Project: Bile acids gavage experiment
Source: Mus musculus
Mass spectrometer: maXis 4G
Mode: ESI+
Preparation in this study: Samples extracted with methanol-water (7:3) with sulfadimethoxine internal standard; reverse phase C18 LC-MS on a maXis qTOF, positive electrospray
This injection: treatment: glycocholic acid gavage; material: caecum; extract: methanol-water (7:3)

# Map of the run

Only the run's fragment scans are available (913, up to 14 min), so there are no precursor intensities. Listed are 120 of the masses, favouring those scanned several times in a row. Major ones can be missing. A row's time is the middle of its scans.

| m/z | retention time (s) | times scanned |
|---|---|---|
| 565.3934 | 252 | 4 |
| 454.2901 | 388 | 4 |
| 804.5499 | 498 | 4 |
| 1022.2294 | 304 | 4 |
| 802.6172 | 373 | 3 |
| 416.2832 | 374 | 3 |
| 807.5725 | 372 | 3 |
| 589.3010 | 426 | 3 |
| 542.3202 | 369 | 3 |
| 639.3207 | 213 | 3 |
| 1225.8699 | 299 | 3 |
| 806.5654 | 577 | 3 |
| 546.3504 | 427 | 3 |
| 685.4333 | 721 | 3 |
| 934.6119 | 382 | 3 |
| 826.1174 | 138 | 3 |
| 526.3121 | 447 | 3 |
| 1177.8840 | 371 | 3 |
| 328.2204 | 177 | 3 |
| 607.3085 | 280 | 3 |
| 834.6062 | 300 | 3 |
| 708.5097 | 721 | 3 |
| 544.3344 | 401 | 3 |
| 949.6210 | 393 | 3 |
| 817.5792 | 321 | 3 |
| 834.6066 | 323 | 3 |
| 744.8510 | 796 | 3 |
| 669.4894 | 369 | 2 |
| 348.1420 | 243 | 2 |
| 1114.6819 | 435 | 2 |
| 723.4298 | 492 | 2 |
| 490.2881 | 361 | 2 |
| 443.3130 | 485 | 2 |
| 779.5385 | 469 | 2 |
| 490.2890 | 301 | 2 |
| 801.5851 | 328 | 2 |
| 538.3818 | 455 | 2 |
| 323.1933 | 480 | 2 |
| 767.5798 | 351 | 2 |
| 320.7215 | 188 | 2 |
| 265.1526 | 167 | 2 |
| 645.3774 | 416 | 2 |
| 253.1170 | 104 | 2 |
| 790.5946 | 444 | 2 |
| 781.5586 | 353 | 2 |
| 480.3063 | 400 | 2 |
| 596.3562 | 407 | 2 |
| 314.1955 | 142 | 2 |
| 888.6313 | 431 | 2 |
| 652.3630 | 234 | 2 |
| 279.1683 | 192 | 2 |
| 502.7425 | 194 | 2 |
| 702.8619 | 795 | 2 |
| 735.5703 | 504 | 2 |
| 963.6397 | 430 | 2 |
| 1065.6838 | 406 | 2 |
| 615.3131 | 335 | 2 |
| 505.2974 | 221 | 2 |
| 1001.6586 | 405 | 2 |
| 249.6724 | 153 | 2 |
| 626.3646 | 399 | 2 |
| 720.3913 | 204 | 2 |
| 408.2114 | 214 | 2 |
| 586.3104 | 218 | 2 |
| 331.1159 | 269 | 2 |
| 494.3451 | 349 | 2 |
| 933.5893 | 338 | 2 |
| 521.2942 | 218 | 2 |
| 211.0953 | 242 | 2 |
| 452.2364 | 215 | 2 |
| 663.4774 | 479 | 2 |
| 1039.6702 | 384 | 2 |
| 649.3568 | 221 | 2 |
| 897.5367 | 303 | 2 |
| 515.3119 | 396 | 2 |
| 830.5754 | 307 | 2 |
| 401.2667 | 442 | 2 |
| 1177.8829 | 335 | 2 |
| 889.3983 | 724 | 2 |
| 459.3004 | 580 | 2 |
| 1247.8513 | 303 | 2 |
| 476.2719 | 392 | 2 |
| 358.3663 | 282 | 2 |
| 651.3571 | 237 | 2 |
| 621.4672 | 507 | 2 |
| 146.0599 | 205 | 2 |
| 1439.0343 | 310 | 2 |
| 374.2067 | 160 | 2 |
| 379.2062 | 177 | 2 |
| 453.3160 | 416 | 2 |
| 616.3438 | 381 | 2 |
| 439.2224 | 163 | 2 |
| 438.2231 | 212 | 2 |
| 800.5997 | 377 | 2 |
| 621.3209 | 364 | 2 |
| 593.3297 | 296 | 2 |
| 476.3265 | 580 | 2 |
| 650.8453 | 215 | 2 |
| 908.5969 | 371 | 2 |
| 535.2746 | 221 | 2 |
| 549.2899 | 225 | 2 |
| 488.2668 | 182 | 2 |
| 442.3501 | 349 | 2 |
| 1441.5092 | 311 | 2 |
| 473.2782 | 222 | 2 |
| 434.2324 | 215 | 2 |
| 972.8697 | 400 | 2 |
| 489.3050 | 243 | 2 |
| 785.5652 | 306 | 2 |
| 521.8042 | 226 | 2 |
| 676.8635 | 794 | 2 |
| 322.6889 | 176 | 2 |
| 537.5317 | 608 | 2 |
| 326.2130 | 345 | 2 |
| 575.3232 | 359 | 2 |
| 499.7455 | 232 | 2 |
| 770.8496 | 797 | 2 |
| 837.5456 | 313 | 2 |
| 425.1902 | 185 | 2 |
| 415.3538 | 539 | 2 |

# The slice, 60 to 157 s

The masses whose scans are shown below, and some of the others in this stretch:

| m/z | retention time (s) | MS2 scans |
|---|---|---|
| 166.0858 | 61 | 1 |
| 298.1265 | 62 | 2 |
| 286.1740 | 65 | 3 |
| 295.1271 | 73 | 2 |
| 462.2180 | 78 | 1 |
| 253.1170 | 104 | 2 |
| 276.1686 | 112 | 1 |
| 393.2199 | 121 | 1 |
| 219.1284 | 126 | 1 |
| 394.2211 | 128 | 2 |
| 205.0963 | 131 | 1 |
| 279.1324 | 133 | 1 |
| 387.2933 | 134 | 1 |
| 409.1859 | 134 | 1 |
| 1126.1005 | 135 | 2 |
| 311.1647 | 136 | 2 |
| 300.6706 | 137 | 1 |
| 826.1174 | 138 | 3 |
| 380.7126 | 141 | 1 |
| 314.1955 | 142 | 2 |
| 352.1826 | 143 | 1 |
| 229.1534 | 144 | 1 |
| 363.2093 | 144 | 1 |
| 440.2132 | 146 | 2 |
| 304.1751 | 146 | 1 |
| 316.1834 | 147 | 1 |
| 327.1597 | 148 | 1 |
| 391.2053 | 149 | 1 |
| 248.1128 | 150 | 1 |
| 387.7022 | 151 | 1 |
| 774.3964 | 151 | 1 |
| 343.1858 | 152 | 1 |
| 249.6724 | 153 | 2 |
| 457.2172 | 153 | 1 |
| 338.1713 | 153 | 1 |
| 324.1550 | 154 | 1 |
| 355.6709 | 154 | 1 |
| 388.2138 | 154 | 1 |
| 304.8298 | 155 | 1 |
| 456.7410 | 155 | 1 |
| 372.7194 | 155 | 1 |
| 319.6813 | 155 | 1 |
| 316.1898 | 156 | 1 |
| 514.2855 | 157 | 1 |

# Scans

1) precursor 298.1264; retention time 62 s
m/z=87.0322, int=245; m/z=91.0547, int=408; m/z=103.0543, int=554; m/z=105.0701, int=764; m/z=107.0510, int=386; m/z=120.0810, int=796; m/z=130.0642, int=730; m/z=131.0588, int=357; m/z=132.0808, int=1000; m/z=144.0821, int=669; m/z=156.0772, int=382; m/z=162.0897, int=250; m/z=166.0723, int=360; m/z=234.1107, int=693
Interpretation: Likely formula C14H19NO6 ([M+H]+, ion C14H20NO6+). Class: Carboxylic acids and derivatives.
Peaks: m/z 91.0547 C7H7+; m/z 103.0543 C8H7+; m/z 105.0701 C8H9+; m/z 120.0810 C8H10N+; m/z 130.0642 C9H8N+; m/z 132.0808 C9H10N+
Structure candidates for C14H19NO6 [M+H]+, most likely first: 28% O=C(O)C(Cc1ccccc1)NCC1(O)OCC(O)C1O; 5% O=CC(NC(Cc1ccccc1)C(=O)O)C(O)C(O)CO (in silico); 3% O=C(O)C(Cc1ccccc1)N=CC(O)C(O)C(O)CO (in silico); 64% not listed

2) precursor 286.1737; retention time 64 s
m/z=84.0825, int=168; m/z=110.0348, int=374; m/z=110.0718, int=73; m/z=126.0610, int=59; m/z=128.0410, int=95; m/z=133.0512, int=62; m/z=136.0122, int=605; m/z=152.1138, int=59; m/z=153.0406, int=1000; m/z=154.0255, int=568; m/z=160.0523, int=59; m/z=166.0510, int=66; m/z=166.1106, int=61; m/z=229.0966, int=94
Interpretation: Formula: undetermined. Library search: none.

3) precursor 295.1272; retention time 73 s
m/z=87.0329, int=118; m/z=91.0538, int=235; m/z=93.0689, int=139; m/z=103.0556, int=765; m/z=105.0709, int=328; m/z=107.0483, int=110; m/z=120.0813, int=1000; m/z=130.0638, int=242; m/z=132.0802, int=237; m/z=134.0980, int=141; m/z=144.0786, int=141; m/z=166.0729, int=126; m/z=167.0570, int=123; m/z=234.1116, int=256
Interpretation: [M+H]+ of C14H18N2O5; best candidate, uncertain: NC(=O)CCC(NC(Cc1ccccc1)C(=O)O)C(=O)O. Class: Carboxylic acids and derivatives.
Peaks: m/z 91.0538 C7H7+; m/z 93.0689 C7H9+; m/z 105.0709 C8H9+; m/z 107.0483 C7H7O+; m/z 120.0813 C8H10N+; m/z 132.0802 C9H10N+; m/z 166.0729 C8H10N2O2+•; m/z 167.0570 C8H9NO3+•; m/z 234.1116 C13H16NO3+ loss of CH3NO2
Structure candidates for C14H18N2O5 [M+H]+, most likely first: 54% NC(=O)CCC(NC(Cc1ccccc1)C(=O)O)C(=O)O; 5% Glutamylphenylalanine, NC(CCC(=O)NC(Cc1ccccc1)C(=O)O)C(=O)O; 5% CC(CO)(C(N)=O)C(=O)NC(Cc1ccccc1)C(=O)O; 36% not listed

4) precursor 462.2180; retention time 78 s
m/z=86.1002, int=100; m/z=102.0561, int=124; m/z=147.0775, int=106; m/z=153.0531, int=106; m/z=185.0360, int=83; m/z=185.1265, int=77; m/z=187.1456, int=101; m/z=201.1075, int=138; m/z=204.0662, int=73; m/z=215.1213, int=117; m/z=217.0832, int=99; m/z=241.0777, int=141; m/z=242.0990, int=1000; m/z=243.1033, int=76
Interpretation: By mass alone: 102.0561 C4H8NO2+. Formula: undetermined. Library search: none.

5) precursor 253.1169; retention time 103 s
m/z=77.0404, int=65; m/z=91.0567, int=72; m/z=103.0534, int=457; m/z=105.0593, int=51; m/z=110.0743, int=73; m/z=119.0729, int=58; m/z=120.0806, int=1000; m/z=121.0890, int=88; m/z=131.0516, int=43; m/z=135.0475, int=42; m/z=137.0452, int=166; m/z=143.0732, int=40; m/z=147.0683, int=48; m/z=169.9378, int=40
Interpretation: [M+H]+ of C12H16N2O4; probably H-Phe-Ser-OH, NC(Cc1ccccc1)C(=O)NC(CO)C(=O)O or a near isomer. Class: Carboxylic acids and derivatives.
Peaks: m/z 103.0534 C8H7+; m/z 120.0806 C8H10N+

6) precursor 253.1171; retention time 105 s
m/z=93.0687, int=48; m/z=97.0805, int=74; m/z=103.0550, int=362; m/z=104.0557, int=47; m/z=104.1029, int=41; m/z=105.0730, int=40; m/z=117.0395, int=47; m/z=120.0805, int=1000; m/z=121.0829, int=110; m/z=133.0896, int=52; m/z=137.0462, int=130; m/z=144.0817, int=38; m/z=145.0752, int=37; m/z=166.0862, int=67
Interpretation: [M+H]+ of C12H16N2O4; probably H-Phe-Ser-OH, NC(Cc1ccccc1)C(=O)NC(CO)C(=O)O or a near isomer. Class: Carboxylic acids and derivatives.
Peaks: m/z 103.0550 C8H7+; m/z 120.0805 C8H10N+; m/z 137.0462 C7H7NO2+•; m/z 166.0862 C9H12NO2+ loss of C3H5NO2

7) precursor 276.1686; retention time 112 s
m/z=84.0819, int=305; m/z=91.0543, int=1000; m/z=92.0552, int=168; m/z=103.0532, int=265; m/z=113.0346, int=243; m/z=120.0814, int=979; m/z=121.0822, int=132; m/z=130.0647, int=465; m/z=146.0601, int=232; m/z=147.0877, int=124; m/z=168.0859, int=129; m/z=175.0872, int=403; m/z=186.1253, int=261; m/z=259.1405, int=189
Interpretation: Likely formula C15H21N3O2 ([M+H]+, ion C15H22N3O2+).
Peaks: m/z 91.0543 C7H7+; m/z 103.0532 C8H7+; m/z 113.0346 C4H5N2O2+; m/z 120.0814 C8H10N+; m/z 130.0647 C9H8N+; m/z 146.0601 C9H8NO+; m/z 175.0872 C10H11N2O+
Structure candidates for C15H21N3O2 [M+H]+, most likely first: 17% 3-(4-aminobutyl)-6-benzylpiperazine-2,5-dione, NCCCCC1NC(=O)C(Cc2ccccc2)NC1=O; 5% CC(C)(N)CC1NC(=O)C(Cc2ccccc2)NC1=O (in silico); 78% not listed

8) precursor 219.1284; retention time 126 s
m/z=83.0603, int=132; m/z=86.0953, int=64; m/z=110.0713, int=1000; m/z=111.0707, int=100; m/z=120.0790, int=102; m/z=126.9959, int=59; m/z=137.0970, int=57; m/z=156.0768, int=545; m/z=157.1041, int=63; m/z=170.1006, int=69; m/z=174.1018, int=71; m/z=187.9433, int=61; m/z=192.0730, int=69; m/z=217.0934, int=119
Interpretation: By mass alone: 83.0603 C4H7N2+. Formula: undetermined. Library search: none.

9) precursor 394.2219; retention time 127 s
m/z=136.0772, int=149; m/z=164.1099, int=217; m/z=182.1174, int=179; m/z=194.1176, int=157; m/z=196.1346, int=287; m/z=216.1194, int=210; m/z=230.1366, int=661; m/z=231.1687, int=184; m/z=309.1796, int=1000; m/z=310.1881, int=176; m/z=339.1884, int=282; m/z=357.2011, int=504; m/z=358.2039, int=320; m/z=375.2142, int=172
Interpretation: Neutral losses: 2 H2O to 358.2039. Formula: undetermined. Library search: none.

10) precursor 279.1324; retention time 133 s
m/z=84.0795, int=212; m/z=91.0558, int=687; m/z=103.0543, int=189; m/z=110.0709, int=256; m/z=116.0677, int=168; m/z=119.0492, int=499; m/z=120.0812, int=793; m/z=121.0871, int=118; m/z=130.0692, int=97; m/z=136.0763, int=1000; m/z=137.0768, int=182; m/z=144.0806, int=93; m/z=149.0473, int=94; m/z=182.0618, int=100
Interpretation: Likely formula C14H18N2O4 ([M+H]+, ion C14H19N2O4+). Class: Carboxylic acids and derivatives. A better scan would help confirm this.
Peaks: m/z 103.0543 C8H7+; m/z 119.0492 C8H7O+; m/z 120.0812 C8H10N+; m/z 136.0763 C8H10NO+; m/z 144.0806 C10H10N+

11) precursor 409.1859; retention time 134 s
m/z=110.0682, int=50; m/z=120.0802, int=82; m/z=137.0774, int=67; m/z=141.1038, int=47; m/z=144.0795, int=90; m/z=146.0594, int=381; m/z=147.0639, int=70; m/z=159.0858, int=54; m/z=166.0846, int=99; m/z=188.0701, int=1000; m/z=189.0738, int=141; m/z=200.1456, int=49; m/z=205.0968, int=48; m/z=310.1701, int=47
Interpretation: Likely formula C22H24N4O4 ([M+H]+, ion C22H25N4O4+).
Peaks: m/z 120.0802 C8H10N+; m/z 146.0594 C9H8NO+; m/z 188.0701 C11H10NO2+; m/z 205.0968 C11H13N2O2+

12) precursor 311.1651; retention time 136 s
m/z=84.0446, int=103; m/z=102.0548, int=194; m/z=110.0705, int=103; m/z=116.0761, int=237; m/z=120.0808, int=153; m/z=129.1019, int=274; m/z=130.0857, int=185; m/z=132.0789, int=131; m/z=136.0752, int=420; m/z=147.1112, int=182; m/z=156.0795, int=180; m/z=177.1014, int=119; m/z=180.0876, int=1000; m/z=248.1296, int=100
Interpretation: By mass alone: 120.0808 C8H10N+, 102.0548 C4H8NO2+, 84.0446 C4H6NO+. Formula: undetermined. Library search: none.

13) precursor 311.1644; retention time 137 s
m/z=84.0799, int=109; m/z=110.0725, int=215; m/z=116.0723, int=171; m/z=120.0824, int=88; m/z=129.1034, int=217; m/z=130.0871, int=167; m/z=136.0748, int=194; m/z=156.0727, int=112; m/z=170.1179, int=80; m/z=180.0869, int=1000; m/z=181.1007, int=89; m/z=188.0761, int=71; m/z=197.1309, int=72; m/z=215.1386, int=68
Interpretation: By mass alone: 130.0871 C6H12NO2+, 84.0799 C5H10N+. Formula: undetermined. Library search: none.

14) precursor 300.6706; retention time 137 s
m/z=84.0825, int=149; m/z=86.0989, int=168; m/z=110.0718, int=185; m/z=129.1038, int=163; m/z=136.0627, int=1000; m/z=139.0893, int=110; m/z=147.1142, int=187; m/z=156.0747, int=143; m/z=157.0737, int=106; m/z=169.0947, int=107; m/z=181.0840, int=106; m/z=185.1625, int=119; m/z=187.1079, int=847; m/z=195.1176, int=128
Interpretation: Formula: undetermined. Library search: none.

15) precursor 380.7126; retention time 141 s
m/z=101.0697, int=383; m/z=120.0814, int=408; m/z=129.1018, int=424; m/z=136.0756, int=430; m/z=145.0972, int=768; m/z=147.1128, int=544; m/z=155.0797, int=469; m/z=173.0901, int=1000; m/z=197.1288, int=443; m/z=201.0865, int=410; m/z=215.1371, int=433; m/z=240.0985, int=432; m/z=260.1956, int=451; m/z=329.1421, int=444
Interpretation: By mass alone: 120.0814 C8H10N+. Formula: undetermined. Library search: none.

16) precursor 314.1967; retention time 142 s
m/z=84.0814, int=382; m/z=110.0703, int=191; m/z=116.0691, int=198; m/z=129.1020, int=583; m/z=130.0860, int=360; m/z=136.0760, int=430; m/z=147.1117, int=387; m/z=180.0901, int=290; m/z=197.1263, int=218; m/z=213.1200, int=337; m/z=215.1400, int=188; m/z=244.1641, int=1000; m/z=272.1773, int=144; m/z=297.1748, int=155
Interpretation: By mass alone: 136.0760 C8H10NO+, 84.0814 C5H10N+. Formula: undetermined. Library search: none.

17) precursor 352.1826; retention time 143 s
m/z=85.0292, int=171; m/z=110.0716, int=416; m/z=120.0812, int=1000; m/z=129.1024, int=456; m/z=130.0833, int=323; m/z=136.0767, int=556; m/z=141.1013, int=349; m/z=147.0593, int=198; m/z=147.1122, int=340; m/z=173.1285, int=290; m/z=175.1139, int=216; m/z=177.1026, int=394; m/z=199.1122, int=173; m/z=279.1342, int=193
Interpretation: By mass alone: 147.1122 C6H15N2O2+, 136.0767 C8H10NO+, 120.0812 C8H10N+, 85.0292 C4H5O2+. Formula: undetermined. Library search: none.

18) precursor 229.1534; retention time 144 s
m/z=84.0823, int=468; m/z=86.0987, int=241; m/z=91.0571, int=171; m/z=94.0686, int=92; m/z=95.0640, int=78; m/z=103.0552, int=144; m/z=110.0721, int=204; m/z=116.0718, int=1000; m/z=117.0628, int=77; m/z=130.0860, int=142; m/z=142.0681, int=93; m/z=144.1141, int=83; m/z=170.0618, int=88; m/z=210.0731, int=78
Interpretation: Best ion formula, uncertain: C11H21N2O3+. This spectrum alone may not be enough to confirm it.

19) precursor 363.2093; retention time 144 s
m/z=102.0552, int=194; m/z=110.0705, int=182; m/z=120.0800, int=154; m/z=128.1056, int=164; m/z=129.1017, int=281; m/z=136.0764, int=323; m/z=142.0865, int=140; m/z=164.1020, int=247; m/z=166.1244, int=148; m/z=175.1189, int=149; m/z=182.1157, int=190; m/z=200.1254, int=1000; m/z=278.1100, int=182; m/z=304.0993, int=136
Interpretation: By mass alone: 136.0764 C8H10NO+, 110.0705 C5H8N3+, 102.0552 C4H8NO2+. Formula: undetermined. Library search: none.

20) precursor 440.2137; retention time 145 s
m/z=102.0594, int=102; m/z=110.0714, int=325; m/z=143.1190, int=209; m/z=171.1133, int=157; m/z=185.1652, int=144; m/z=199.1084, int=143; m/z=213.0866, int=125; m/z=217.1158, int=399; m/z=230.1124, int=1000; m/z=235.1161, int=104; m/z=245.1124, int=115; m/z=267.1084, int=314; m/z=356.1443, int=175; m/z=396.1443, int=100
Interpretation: By mass alone: 143.1190 C7H15N2O+. Formula: undetermined. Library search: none.

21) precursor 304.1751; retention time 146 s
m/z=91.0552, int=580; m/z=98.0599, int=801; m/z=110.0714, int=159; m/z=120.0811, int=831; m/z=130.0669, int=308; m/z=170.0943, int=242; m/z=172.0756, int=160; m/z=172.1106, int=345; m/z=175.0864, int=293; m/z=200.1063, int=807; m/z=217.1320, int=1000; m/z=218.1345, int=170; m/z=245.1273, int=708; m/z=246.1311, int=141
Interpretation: [M+H]+ of C15H21N5O2; probably N=C(N)NCCCC1NC(=O)C(Cc2ccccc2)NC1=O or a near isomer. Class: Carboxylic acids and derivatives.
Peaks: m/z 91.0552 C7H7+; m/z 98.0599 C5H8NO+; m/z 110.0714 C5H8N3+; m/z 120.0811 C8H10N+; m/z 172.0756 C11H10NO+; m/z 175.0864 C10H11N2O+; m/z 200.1063 C13H14NO+; m/z 217.1320 C11H15N5+•

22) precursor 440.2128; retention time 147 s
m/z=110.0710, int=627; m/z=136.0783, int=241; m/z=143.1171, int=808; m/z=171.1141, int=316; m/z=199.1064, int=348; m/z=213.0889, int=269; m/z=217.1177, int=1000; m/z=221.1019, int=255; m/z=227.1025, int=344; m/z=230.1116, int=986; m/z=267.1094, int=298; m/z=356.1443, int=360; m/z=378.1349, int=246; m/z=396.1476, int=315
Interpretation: Formula: undetermined. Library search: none.

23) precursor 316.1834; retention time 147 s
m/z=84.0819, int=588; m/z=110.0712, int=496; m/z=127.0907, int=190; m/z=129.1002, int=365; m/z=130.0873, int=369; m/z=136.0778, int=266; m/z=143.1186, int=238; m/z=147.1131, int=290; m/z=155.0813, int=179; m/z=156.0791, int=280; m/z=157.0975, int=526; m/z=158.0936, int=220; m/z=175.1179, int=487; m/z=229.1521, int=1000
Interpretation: Best ion formula, uncertain: C14H26N3O5+. A better scan would help confirm this.

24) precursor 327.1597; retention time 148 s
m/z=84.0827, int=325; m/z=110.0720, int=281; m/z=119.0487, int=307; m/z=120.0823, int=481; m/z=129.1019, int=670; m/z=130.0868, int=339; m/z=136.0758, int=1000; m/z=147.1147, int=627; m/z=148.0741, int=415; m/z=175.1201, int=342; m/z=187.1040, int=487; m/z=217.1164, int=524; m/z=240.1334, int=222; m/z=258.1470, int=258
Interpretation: By mass alone: 130.0868 C6H12NO2+. Formula: undetermined. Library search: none.

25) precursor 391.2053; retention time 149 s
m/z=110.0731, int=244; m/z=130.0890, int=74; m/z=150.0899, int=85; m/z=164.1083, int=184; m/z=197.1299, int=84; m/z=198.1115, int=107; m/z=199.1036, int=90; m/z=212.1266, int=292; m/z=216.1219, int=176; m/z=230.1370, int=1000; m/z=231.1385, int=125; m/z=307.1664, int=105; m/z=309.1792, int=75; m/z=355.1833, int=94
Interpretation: The ion is C17H31N2O8+. A better scan would help confirm this.

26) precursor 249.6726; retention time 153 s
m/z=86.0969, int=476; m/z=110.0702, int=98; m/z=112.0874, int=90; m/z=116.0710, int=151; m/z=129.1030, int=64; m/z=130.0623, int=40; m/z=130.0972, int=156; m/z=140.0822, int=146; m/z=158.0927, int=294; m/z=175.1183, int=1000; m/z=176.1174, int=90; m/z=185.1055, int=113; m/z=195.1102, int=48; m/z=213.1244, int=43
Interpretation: Formula: undetermined. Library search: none.

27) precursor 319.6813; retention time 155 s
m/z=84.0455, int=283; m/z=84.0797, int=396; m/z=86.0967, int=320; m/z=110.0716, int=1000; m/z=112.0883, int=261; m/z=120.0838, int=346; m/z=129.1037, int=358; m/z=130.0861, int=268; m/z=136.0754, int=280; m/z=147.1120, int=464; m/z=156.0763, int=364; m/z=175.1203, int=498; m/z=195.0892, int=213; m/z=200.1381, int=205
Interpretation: By mass alone: 86.0967 C5H12N+, 84.0797 C5H10N+. Formula: undetermined. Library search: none.

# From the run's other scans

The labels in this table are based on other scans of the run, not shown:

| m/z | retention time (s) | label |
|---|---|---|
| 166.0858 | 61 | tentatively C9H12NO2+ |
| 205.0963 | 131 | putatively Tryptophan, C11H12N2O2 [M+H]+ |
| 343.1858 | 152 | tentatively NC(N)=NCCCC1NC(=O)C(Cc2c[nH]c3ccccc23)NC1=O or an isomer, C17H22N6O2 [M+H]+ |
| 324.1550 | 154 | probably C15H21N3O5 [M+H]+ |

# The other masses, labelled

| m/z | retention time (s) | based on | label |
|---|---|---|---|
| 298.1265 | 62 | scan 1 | probably C14H19NO6 [M+H]+ |
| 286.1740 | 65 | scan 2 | no label |
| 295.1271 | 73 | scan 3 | tentatively NC(=O)CCC(NC(Cc1ccccc1)C(=O)O)C(=O)O, C14H18N2O5 [M+H]+ |
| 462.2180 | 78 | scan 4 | no label |
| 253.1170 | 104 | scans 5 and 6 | likely H-Phe-Ser-OH or an isomer, C12H16N2O4 [M+H]+ |
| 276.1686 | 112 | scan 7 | probably C15H21N3O2 [M+H]+ |
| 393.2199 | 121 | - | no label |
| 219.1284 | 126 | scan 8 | no label |
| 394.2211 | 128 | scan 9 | no label |
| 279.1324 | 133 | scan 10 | probably C14H18N2O4 [M+H]+ |
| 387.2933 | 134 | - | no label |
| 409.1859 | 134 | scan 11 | probably C22H24N4O4 [M+H]+ |
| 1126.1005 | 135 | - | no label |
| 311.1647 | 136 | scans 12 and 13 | no label |
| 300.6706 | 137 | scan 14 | no label |
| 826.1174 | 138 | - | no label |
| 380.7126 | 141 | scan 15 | no label |
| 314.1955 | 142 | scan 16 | no label |
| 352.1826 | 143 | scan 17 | no label |
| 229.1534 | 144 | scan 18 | tentatively C11H21N2O3+ |
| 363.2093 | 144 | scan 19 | no label |
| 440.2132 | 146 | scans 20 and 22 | no label |
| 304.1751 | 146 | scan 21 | likely N=C(N)NCCCC1NC(=O)C(Cc2ccccc2)NC1=O or an isomer, C15H21N5O2 [M+H]+ |
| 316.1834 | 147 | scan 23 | tentatively C14H26N3O5+ |
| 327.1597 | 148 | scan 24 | no label |
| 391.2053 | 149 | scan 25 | probably C17H31N2O8+ |
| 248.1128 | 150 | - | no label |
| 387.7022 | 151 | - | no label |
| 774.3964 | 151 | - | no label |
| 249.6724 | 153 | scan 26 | no label |
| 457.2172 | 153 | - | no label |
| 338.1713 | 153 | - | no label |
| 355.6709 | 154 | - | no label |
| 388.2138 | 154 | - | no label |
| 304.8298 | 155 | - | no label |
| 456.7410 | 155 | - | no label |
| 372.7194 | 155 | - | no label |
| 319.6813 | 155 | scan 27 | no label |
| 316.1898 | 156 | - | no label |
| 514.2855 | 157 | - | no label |